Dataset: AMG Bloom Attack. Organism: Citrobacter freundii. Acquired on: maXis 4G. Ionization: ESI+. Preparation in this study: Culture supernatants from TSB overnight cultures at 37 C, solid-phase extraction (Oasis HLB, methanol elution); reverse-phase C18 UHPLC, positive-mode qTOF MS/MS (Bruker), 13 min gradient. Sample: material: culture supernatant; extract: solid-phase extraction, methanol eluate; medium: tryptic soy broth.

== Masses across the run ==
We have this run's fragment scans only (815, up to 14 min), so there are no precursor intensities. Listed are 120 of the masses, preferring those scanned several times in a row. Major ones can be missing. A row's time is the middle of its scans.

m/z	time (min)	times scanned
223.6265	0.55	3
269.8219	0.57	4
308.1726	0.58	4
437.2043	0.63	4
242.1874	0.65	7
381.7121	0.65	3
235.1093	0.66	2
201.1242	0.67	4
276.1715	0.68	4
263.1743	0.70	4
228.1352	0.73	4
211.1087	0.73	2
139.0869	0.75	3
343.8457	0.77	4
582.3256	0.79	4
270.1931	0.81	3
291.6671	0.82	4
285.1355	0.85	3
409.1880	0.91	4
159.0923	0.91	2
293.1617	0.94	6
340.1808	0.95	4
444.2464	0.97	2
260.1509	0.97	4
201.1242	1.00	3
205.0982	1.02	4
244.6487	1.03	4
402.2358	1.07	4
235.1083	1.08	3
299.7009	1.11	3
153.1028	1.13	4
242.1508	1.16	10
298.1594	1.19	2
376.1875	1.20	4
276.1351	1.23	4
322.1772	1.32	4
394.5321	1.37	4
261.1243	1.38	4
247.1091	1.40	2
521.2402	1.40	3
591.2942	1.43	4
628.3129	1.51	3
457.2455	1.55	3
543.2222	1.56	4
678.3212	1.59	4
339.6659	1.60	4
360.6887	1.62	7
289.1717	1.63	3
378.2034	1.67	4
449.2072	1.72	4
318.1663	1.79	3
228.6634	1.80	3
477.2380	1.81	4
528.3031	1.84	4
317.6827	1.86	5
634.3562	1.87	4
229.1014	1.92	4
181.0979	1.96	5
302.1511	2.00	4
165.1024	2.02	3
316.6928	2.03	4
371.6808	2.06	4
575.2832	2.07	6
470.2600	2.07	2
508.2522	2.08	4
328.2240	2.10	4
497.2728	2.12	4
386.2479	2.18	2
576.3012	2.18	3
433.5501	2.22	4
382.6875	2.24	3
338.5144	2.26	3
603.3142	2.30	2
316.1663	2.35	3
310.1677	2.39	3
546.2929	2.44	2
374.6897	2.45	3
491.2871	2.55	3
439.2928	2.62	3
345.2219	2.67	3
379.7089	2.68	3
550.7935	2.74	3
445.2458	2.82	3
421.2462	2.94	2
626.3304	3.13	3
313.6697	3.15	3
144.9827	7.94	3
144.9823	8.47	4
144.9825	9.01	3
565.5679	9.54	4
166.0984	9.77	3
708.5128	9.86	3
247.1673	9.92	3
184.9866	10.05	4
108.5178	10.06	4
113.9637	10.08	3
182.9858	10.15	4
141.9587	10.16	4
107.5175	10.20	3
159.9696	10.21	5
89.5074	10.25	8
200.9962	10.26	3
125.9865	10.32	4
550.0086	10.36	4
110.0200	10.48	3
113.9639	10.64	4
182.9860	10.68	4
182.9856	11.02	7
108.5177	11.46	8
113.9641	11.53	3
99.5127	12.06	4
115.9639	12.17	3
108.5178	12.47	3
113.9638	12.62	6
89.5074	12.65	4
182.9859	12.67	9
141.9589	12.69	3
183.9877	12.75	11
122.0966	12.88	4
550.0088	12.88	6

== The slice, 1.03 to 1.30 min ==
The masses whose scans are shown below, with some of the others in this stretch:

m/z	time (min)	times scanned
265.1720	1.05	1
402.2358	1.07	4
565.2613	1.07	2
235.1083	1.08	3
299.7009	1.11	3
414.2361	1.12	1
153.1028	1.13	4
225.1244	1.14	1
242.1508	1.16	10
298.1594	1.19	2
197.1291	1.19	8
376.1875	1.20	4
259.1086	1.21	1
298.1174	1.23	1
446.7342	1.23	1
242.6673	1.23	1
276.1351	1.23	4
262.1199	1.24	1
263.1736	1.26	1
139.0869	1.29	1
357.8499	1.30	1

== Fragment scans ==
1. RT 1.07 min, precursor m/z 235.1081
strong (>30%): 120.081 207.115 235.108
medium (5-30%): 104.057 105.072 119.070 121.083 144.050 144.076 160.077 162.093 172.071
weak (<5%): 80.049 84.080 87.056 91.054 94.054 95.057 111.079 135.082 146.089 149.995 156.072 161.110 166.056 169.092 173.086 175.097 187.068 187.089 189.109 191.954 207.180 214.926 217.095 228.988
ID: [M+H]+ of C12H14N2O3; a weak lead is CYCLO(-PHE-SER), O=C1NC(Cc2ccccc2)C(=O)NC1CO or something close to it. Likely class: Carboxylic acids and derivatives. This scan alone may not settle the call.
Peak assignments: 235.108 C12H15N2O3+ (precursor); 160.077 C10H10NO+ (loss of C2H5NO2); 120.081 C8H10N+; 119.070 C5H11O3+; 87.056 C3H7N2O+

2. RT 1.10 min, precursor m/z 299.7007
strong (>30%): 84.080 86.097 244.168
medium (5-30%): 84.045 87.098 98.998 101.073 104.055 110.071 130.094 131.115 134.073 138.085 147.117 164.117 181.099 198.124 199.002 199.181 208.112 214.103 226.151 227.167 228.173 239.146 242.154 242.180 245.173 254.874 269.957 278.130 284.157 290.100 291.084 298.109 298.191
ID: By mass alone: 86.097 C5H12N+, 84.080 C5H10N+, 84.045 C4H6NO+. Often a marker: 86.097 (leucine or isoleucine immonium), 84.080 (lysine or pipecolate immonium); isomers are possible.

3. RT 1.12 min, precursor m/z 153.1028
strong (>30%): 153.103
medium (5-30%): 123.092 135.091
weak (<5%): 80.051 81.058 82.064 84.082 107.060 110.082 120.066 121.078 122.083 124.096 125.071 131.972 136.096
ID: Likely formula C8H12N2O ([M+H]+, ion C8H13N2O+).
Peak assignments: 153.103 C8H13N2O+ (precursor); 135.091 C8H11N2+ (loss of H2O); 123.092 C7H11N2+ (loss of CH2O); 107.060 C6H7N2+ (loss of C2H6O)

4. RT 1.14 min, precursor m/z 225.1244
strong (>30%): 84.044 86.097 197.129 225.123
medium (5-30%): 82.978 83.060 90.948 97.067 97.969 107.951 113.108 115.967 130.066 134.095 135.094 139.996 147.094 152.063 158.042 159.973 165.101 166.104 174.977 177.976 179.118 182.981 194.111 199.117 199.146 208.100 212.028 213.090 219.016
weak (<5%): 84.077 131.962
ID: Tentative composition C11H17N2O3+.
Peak assignments: 225.123 C11H17N2O3+ (precursor); 197.129 C10H17N2O2+ (loss of CO); 179.118 C10H15N2O+ (loss of CH2O2); 165.101 C9H13N2O+ (loss of C2H4O2); 134.095 C9H12N+ (loss of C2H5NO3); 130.066 C9H8N+; 113.108 C6H13N2+; 86.097 C5H12N+; 84.044 C4H6NO+; 83.060 C4H7N2+
Structure candidates for C11H18N2O4 [M+H-H2O]+, most likely first: 0.14 Pyroglutamylleucine, CC(C)CC(NC(=O)C1CCC(=O)N1)C(=O)O; 0.04 PyroglutamylIsoleucine, CCC(C)C(NC(=O)C1CCC(=O)N1)C(=O)O; 0.82 something else

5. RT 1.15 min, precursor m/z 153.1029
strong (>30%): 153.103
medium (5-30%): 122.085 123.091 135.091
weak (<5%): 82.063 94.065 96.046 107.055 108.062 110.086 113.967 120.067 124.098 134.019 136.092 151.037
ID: Likely formula C8H12N2O ([M+H]+, ion C8H13N2O+).
Peak assignments: 153.103 C8H13N2O+ (precursor); 135.091 C8H11N2+ (loss of H2O); 123.091 C7H11N2+ (loss of CH2O)

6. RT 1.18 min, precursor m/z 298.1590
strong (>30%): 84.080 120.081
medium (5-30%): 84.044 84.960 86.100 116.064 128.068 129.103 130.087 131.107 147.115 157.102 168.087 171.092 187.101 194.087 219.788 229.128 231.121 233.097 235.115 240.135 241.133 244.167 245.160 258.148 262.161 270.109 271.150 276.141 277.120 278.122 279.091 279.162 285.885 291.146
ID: By mass alone: 130.087 C6H12NO2+, 120.081 C8H10N+, 84.080 C5H10N+. Often a marker: 120.081 (phenylalanine immonium), 84.080 (lysine or pipecolate immonium); isomers are possible. Tentative formulas, best first: C14H24N3O2S+, score 0.10.

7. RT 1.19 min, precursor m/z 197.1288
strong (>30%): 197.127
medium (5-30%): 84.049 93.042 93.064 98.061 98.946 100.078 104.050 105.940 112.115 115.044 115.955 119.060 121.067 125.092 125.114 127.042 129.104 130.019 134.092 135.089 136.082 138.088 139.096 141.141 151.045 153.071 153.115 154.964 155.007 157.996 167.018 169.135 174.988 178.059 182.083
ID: Tentative composition C10H17N2O2+. This scan alone may not settle the call.

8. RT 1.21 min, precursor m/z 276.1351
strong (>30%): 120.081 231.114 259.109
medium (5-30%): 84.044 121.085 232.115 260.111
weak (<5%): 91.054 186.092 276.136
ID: The ion is C14H18N3O3+. Likely class: Carboxylic acids and derivatives.
Peak assignments: 276.136 C14H18N3O3+ (precursor); 259.109 C14H15N2O3+ (loss of NH3); 231.114 C13H15N2O2+ (loss of CH3NO); 186.092 C12H12NO+ (loss of C2H6N2O2); 120.081 C8H10N+; 84.044 C4H6NO+

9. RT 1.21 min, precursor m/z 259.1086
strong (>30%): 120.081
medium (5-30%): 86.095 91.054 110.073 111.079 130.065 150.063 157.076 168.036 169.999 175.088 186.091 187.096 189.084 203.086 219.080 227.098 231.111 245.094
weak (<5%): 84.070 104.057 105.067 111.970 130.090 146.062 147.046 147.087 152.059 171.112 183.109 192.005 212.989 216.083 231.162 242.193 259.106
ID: Likely formula C14H14N2O3 ([M+H]+, ion C14H15N2O3+). This scan alone may not settle the call.
Peak assignments: 259.106 C14H15N2O3+ (precursor); 245.094 C13H13N2O3+ (loss of CH2); 231.111 C13H15N2O2+ (loss of CO); 186.091 C12H12NO+ (loss of C2H3NO2); 157.076 C10H9N2+; 130.065 C9H8N+; 120.081 C8H10N+; 111.079 C7H11O+; 91.054 C7H7+

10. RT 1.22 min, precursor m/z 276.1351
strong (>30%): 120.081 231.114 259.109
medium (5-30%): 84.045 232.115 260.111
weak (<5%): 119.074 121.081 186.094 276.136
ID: Elutes with scan 9, and the two masses fit one molecule, C14H14N2O3, as [M+H]+ there and [M+NH4]+ here. That would make the ion C14H18N3O3+.
Peak assignments: 276.136 C14H18N3O3+ (precursor); 259.109 C14H15N2O3+ (loss of NH3); 231.114 C13H15N2O2+ (loss of CH3NO); 120.081 C8H10N+; 84.045 C4H6NO+

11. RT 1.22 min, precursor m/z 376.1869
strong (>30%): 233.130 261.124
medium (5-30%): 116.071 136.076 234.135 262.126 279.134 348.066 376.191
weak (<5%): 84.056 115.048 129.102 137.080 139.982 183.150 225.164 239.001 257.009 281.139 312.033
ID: Likely Pro-Tyr-Pro, O=C(NC(Cc1ccc(O)cc1)C(=O)N1CCCC1C(=O)O)C1CCCN1 or a close isomer (C19H25N3O5, [M+H]+).
Peak assignments: 279.134 C14H19N2O4+ (loss of C5H7NO); 261.124 C14H17N2O3+; 136.076 C8H10NO+; 116.071 C5H10NO2+

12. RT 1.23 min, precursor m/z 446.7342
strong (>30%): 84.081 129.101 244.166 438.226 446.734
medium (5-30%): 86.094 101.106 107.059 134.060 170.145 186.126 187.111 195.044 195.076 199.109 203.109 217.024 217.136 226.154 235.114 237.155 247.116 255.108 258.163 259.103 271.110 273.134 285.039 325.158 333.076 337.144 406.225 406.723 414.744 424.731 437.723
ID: By mass alone: 101.106 C5H13N2+, 84.081 C5H10N+. Often a marker: 84.081 (lysine or pipecolate immonium); isomers are possible.

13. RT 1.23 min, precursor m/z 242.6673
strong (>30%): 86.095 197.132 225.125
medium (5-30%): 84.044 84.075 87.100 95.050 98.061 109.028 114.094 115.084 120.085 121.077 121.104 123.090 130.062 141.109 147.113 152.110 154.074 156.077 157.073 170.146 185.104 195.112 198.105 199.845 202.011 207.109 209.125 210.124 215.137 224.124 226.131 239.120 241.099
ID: Unknown.

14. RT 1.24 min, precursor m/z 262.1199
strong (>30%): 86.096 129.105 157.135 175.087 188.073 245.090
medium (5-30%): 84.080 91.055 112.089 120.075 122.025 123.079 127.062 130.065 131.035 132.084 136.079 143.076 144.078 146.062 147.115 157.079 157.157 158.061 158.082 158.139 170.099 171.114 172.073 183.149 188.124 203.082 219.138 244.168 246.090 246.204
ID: Likely formula C13H15N3O3 ([M+H]+, ion C13H16N3O3+).
Peak assignments: 245.090 C13H13N2O3+ (loss of NH3); 203.082 C11H11N2O2+ (loss of C2H5NO); 175.087 C10H11N2O+ (loss of C3H5NO2); 172.073 C6H10N3O3+ (loss of C7H6); 158.082 C7H12NO3+; 158.061 C10H8NO+; 147.115 C11H15+; 130.065 C9H8N+; 123.079 C8H11O+; 120.075 C3H10N3O2+; 91.055 C7H7+; 86.096 C5H12N+; 84.080 C5H10N+
Structure candidates for C13H15N3O3 [M+H]+, most likely first: 0.24 Glycyl-tryptophan, NCC(=O)NC(Cc1c[nH]c2ccccc12)C(=O)O; 0.06 Trp-gly, NC(Cc1c[nH]c2ccccc12)C(=O)NCC(=O)O; 0.70 something else

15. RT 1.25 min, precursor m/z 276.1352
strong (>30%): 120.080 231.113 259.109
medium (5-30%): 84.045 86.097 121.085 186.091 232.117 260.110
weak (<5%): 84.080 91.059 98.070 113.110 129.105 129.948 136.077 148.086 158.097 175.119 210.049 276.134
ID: Comes out with scan 9, and the two masses fit one molecule, C14H14N2O3, as [M+H]+ there and [M+NH4]+ here. The ion is then C14H18N3O3+.
Peak assignments: 276.134 C14H18N3O3+ (precursor); 259.109 C14H15N2O3+ (loss of NH3); 231.113 C13H15N2O2+ (loss of CH3NO); 186.091 C12H12NO+ (loss of C2H6N2O2); 120.080 C8H10N+; 86.097 C5H12N+; 84.045 C4H6NO+

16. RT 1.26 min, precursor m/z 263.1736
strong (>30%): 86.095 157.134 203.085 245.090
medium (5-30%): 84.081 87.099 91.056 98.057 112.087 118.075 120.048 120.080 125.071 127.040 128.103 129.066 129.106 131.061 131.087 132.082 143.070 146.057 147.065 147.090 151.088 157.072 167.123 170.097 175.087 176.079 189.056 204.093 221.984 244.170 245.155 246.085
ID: By mass alone: 86.095 C5H12N+, 84.081 C5H10N+. Often a marker: 86.095 (leucine or isoleucine immonium), 84.081 (lysine or pipecolate immonium); isomers are possible.

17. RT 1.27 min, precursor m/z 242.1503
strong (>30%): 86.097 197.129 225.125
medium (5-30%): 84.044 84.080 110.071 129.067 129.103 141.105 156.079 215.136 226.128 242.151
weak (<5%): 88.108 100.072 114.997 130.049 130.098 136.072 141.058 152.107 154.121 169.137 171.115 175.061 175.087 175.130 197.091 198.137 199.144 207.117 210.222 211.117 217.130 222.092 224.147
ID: [M+H]+ of C11H19N3O3; a weak lead is CC(C)CC1NC(=O)C(CCC(N)=O)NC1=O or something close to it. Likely class: Carboxylic acids and derivatives.
Peak assignments: 242.151 C11H20N3O3+ (precursor); 225.125 C11H17N2O3+ (loss of NH3); 215.136 C10H19N2O3+ (loss of HCN); 197.129 C10H17N2O2+ (loss of CH3NO); 152.107 C9H14NO+ (loss of C2H6N2O2); 129.103 C6H13N2O+; 129.067 C5H9N2O2+; 110.071 C5H8N3+; 86.097 C5H12N+; 84.080 C5H10N+; 84.044 C4H6NO+

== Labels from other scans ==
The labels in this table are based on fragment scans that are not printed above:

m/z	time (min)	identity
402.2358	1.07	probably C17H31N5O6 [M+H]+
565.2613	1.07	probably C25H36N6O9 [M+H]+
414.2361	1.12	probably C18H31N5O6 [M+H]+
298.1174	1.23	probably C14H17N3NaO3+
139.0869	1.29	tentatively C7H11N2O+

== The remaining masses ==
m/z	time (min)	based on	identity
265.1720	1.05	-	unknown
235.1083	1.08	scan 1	tentatively CYCLO(-PHE-SER) or an isomer, C12H14N2O3 [M+H]+
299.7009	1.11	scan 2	unknown
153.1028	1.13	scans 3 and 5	probably C8H12N2O [M+H]+
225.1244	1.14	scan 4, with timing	probably [M+H-NH3]+ of the molecule that gives 242.1508 (tentatively CC(C)CC1NC(=O)C(CCC(N)=O)NC1=O or an isomer)
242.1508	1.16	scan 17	tentatively CC(C)CC1NC(=O)C(CCC(N)=O)NC1=O or an isomer, C11H19N3O3 [M+H]+
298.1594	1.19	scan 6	unknown
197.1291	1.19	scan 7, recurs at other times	tentatively C10H17N2O2+ (perhaps background, or a peak's tail)
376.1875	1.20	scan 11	likely Pro-Tyr-Pro or an isomer, C19H25N3O5 [M+H]+
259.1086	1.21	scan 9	probably C14H14N2O3 [M+H]+
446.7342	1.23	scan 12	unknown
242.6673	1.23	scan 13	unknown
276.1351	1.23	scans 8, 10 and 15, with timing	probably [M+NH4]+ of the molecule that gives 259.1086 (C14H14N2O3)
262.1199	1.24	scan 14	probably C13H15N3O3 [M+H]+
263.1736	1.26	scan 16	unknown
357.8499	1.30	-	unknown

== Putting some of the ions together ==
- At 1.16 min, 2 masses probably come from one molecule, tentatively CC(C)CC1NC(=O)C(CCC(N)=O)NC1=O or an isomer (C11H19N3O3): 242.1508 [M+H]+ and 225.1244 [M+H-NH3]+.
- At 1.21 min, 2 masses probably come from one molecule, C14H14N2O3: 259.1086 [M+H]+ and 276.1351 [M+NH4]+.